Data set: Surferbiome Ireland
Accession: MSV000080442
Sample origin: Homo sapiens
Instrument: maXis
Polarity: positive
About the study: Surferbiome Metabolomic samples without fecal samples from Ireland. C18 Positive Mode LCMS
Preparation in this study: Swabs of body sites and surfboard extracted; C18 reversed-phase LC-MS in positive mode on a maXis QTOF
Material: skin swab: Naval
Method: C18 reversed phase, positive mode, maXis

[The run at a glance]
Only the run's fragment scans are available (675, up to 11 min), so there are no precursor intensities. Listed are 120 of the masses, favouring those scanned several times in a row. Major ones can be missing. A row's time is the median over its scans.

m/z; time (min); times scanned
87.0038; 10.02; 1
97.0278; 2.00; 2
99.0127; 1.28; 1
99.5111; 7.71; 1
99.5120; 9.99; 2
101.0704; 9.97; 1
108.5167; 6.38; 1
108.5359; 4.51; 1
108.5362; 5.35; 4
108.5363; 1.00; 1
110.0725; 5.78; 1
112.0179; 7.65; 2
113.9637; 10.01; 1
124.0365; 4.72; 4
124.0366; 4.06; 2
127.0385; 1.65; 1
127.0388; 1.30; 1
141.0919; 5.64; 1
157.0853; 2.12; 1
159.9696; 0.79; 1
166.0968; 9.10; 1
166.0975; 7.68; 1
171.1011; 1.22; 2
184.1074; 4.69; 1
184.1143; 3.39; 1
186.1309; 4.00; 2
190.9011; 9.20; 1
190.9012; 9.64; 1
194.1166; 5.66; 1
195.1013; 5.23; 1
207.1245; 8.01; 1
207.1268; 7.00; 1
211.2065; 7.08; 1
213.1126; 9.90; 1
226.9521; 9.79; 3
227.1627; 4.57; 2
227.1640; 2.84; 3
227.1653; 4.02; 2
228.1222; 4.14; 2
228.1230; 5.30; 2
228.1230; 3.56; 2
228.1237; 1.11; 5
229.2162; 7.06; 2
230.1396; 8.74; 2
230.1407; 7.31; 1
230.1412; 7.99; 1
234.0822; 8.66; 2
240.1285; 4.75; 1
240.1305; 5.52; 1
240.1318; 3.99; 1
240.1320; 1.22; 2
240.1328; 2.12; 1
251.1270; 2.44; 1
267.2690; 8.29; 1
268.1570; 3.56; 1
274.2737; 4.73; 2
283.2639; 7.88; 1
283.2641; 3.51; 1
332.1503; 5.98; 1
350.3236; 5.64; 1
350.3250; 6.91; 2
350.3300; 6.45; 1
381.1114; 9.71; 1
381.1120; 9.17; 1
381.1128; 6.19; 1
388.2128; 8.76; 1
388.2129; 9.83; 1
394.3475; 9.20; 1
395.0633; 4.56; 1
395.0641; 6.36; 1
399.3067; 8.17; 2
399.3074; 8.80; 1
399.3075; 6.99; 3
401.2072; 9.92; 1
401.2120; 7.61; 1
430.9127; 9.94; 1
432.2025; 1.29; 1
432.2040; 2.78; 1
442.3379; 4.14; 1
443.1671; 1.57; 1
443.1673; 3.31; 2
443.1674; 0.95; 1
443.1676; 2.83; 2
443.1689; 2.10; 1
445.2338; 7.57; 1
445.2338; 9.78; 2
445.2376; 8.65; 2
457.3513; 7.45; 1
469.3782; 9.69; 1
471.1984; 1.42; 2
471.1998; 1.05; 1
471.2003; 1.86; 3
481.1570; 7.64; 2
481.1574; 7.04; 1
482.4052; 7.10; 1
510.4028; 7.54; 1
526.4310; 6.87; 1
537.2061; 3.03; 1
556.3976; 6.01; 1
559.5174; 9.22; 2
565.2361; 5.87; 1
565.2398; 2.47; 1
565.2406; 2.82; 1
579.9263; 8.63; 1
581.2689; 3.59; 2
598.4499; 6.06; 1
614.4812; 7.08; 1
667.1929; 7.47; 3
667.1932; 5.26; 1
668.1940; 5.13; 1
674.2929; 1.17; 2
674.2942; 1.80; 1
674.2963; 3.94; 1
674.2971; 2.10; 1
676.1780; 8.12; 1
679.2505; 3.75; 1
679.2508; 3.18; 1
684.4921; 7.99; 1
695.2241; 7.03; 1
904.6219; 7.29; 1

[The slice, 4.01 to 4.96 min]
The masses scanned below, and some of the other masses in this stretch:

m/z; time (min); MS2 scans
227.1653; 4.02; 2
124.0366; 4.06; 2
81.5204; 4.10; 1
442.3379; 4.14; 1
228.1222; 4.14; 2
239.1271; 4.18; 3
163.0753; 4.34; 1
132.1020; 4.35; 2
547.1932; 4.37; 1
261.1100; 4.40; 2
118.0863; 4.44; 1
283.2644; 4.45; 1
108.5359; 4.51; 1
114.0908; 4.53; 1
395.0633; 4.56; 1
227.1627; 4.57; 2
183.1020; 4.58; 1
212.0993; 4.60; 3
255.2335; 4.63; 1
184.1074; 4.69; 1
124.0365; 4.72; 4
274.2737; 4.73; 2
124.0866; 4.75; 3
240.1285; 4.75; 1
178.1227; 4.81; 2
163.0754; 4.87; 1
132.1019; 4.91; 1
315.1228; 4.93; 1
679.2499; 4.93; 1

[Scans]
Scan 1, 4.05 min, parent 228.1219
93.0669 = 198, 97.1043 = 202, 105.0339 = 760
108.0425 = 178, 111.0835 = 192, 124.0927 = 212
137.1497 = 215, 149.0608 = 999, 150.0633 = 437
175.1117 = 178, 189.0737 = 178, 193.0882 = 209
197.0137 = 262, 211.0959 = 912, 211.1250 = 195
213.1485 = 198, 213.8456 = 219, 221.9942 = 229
Best ion formula, uncertain: C11H18NO4+. A better scan would help confirm this. Much of the strong signal is not assigned to this ion.

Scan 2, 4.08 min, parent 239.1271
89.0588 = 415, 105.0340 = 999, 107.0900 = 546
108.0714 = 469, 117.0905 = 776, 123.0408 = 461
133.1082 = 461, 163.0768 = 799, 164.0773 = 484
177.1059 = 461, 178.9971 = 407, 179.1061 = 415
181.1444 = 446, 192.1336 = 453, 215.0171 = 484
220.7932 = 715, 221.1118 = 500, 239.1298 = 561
Neutral losses: C2H4O2 to 179.1061. By mass alone: 89.0588 C4H9O2+. Commonly read as 89.0588 (polyethylene glycol unit), though other structures fit.

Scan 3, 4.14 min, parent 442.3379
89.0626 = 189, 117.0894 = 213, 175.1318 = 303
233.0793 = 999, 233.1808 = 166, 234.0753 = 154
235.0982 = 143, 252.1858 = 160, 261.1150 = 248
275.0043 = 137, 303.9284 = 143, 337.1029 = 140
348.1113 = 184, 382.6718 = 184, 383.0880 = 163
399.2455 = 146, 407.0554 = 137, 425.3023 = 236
Best ion formula, uncertain: C21H48NO8+. Much of the strong signal is not assigned to this ion.

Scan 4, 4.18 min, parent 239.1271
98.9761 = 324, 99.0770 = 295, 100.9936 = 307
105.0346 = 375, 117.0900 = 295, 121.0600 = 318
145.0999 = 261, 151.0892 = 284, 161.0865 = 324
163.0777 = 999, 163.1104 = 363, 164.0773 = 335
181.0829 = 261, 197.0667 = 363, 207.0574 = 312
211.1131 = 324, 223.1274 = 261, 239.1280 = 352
Ion formula C13H19O4+; adduct and structure open. A better scan would help confirm this. Much of the strong signal is not assigned to this ion.

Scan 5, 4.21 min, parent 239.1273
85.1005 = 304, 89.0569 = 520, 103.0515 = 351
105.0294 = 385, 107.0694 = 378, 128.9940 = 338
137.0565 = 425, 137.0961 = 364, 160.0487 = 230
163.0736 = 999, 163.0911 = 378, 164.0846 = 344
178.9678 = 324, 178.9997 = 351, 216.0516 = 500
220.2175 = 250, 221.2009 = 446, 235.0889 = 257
Ion formula C13H19O4+; adduct and structure open. A better scan would help confirm this. Much of the strong signal is not assigned to this ion.

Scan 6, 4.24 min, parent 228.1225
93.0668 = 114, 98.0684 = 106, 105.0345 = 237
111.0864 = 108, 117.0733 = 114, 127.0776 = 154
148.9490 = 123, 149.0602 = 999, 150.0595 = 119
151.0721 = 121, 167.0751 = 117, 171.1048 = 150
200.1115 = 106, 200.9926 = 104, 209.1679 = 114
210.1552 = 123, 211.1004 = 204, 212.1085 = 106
Best ion formula, uncertain: C11H18NO4+. Much of the strong signal is not assigned to this ion.

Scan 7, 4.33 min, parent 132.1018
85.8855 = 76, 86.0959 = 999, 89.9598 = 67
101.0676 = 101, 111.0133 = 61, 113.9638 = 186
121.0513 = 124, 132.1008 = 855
Likely formula C6H13NO2 ([M+H]+, ion C6H14NO2+).
Assigned peaks:
86.0959 C5H12N+ (CH2O2 lost)
132.1008 C6H14NO2+ precursor
Structure candidates for C6H13NO2 [M+H]+, most likely first:
Isoleucine, CCC(C)C(N)C(=O)O: 13%
Leucine, CC(C)CC(N)C(=O)O: 5%
other: 82%

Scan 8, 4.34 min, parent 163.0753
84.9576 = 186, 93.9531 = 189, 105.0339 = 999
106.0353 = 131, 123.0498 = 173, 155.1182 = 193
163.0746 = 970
Best ion formula, uncertain: C10H11O2+.
Assigned peaks:
105.0339 C7H5O+ (C3H6O lost)
163.0746 C10H11O2+ precursor
Structure candidates for C10H10O2 [M+H]+, most likely first:
1-(7-methoxycyclohepta-1,3,4,6-tetraen-1-yl)ethanone, COC1=CC=C=CC=C1C(C)=O: 16%
1-hexa-1,3,5-triynoxybutan-2-ol, C#CC#CC#COCC(O)CC: 11%
Benzoylacetone, CC(=O)CC(=O)c1ccccc1: 10%
other: 63%

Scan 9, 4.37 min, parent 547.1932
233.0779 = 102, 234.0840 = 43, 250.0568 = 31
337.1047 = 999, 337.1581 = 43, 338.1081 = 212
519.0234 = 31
Candidate ion formulas, none certain: C26H31N2O11+ 0.09.

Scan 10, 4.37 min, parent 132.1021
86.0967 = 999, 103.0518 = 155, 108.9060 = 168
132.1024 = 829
Likely formula C6H13NO2 ([M+H]+, ion C6H14NO2+). Likely class: Carboxylic acids and derivatives.
Assigned peaks:
86.0967 C5H12N+ (CH2O2 lost)
132.1024 C6H14NO2+ precursor
Structure candidates for C6H13NO2 [M+H]+, most likely first:
Isoleucine, CCC(C)C(N)C(=O)O: 26%
Leucine, CC(C)CC(N)C(=O)O: 5%
other: 69%

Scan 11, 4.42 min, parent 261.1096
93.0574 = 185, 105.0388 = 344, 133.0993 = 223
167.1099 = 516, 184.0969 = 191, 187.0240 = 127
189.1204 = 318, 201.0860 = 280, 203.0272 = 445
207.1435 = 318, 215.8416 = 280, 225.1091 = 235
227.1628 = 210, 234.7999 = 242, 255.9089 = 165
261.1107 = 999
Best ion formula, uncertain: C13H18NaO4+. This ion alone may not settle the call. Much of the strong signal is not assigned to this ion.

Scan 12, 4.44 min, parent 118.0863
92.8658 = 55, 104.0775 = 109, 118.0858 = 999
Best ion formula, uncertain: C5H12NO2+. A better scan would help confirm this.

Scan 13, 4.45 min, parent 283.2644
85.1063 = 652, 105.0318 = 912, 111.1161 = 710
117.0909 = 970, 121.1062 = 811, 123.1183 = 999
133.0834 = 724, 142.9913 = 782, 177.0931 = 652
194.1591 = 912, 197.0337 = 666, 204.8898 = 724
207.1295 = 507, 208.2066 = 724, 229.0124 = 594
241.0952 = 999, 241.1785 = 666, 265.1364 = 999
Best ion formula, uncertain: C18H35O2+. Much of the strong signal is not assigned to this ion.

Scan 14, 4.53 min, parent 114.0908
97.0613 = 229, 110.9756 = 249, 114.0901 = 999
Ion formula C6H12NO+; adduct and structure open. A better scan would help confirm this.

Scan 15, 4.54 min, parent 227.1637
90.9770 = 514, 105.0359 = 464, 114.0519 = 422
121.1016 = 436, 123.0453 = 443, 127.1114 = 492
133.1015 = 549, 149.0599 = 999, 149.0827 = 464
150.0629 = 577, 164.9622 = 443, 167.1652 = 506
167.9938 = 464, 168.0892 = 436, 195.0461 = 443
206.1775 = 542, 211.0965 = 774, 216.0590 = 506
Best ion formula, uncertain: C13H23O3+. A better scan would help confirm this. Much of the strong signal is not assigned to this ion.

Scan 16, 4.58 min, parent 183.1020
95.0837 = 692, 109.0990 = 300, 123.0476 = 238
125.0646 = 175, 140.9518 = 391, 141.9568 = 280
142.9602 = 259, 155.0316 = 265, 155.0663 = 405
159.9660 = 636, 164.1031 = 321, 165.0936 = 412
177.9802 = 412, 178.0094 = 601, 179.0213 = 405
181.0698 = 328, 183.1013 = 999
Ion formula C10H15O3+; adduct and structure open. A better scan would help confirm this. Much of the strong signal is not assigned to this ion.

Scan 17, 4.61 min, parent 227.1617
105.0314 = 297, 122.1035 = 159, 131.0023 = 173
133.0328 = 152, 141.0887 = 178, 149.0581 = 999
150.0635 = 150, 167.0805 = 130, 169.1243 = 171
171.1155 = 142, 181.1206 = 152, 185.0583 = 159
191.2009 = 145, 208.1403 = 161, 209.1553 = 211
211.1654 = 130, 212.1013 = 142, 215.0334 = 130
Neutral losses: C2H6O to 181.1206.

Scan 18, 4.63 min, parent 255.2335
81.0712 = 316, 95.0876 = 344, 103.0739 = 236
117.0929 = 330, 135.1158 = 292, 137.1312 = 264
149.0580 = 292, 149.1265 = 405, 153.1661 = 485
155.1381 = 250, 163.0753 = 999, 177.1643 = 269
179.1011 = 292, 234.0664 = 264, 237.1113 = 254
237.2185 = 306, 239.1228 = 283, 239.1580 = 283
Best ion formula, uncertain: C16H31O2+. A better scan would help confirm this. Much of the strong signal is not assigned to this ion.

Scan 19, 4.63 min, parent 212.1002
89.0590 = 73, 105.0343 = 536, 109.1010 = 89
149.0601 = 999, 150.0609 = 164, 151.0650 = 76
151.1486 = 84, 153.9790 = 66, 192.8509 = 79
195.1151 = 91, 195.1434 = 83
By mass alone: 89.0590 C4H9O2+.

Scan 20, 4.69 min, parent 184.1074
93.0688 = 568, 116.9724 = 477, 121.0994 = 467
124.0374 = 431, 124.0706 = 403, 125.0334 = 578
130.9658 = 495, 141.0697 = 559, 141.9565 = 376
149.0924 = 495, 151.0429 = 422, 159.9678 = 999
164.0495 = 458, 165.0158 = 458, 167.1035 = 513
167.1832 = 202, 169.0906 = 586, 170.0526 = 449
Neutral losses: C3H9N to 125.0334.

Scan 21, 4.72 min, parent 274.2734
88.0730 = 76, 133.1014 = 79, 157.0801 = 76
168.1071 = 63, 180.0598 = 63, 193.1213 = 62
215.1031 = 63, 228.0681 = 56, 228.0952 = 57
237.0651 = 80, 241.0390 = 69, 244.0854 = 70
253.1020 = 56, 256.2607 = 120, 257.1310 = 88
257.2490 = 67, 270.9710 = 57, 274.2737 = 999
Best ion formula, uncertain: C16H36NO2+.

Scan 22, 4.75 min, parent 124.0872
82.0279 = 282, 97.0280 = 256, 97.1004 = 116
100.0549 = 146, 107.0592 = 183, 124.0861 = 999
Likely formula C6H9N3 ([M+H]+, ion C6H10N3+).

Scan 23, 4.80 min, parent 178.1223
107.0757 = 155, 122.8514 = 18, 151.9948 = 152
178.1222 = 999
Best ion formula, uncertain: C11H16NO+. A better scan would help confirm this.

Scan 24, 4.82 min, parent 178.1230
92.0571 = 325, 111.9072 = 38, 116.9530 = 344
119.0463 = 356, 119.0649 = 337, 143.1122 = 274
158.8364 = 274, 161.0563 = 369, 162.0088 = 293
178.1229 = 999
Best ion formula, uncertain: C11H16NO+. A better scan would help confirm this. Much of the strong signal is not assigned to this ion.

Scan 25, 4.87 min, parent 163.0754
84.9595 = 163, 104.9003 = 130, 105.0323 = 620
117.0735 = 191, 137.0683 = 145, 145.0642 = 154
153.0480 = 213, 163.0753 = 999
Likely formula C10H10O2 ([M+H]+, ion C10H11O2+).

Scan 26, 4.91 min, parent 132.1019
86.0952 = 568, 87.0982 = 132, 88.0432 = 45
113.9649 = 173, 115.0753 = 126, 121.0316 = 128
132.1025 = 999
Ion formula C6H14NO2+; adduct and structure open. A better scan would help confirm this.

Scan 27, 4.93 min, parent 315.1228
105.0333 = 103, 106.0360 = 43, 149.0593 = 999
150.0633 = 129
Likely formula C18H18O5 ([M+H]+, ion C18H19O5+). A better scan would help confirm this.
Assigned peaks:
105.0333 C7H5O+
149.0593 C9H9O2+
Structure candidates for C18H18O5 [M+H]+, most likely first:
Diethylene glycol dibenzoate, O=C(OCCOCCOC(=O)c1ccccc1)c1ccccc1: 39%
other: 61%

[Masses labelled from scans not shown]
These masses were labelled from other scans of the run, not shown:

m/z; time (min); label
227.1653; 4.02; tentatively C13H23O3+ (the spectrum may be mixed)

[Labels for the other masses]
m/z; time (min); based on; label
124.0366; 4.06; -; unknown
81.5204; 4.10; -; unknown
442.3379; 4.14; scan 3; tentatively C21H48NO8+ (the spectrum may be mixed)
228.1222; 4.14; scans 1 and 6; tentatively C11H18NO4+ (the spectrum may be mixed)
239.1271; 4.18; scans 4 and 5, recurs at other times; probably C13H19O4+ (the spectrum may be mixed) (perhaps background, or a peak's tail)
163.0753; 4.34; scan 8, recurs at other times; tentatively C10H11O2+ (perhaps background, or a peak's tail)
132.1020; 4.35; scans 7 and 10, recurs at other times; probably C6H13NO2 [M+H]+ (perhaps background, or a peak's tail)
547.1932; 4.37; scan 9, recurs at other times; unknown (perhaps background, or a peak's tail)
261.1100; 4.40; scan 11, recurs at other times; tentatively C13H18NaO4+ (the spectrum may be mixed) (perhaps background, or a peak's tail)
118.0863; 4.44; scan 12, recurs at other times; tentatively C5H12NO2+ (perhaps background, or a peak's tail)
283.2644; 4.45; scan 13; tentatively C18H35O2+ (the spectrum may be mixed)
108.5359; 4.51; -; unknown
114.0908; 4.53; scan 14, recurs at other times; probably C6H12NO+ (perhaps background, or a peak's tail)
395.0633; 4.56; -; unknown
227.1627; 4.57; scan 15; tentatively C13H23O3+ (the spectrum may be mixed)
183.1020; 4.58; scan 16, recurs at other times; probably C10H15O3+ (the spectrum may be mixed) (perhaps background, or a peak's tail)
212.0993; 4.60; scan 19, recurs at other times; unknown (perhaps background, or a peak's tail)
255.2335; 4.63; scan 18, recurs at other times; tentatively C16H31O2+ (the spectrum may be mixed) (perhaps background, or a peak's tail)
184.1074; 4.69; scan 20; unknown
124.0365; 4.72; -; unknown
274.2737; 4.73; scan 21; tentatively C16H36NO2+
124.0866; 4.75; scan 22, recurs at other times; probably C6H9N3 [M+H]+ (perhaps background, or a peak's tail)
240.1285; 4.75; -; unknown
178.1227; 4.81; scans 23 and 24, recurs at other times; tentatively C11H16NO+ (perhaps background, or a peak's tail)
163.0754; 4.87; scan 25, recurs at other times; probably C10H10O2 [M+H]+ (perhaps background, or a peak's tail)
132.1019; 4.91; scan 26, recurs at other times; probably C6H14NO2+ (perhaps background, or a peak's tail)
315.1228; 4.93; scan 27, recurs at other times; probably C18H18O5 [M+H]+ (perhaps background, or a peak's tail)
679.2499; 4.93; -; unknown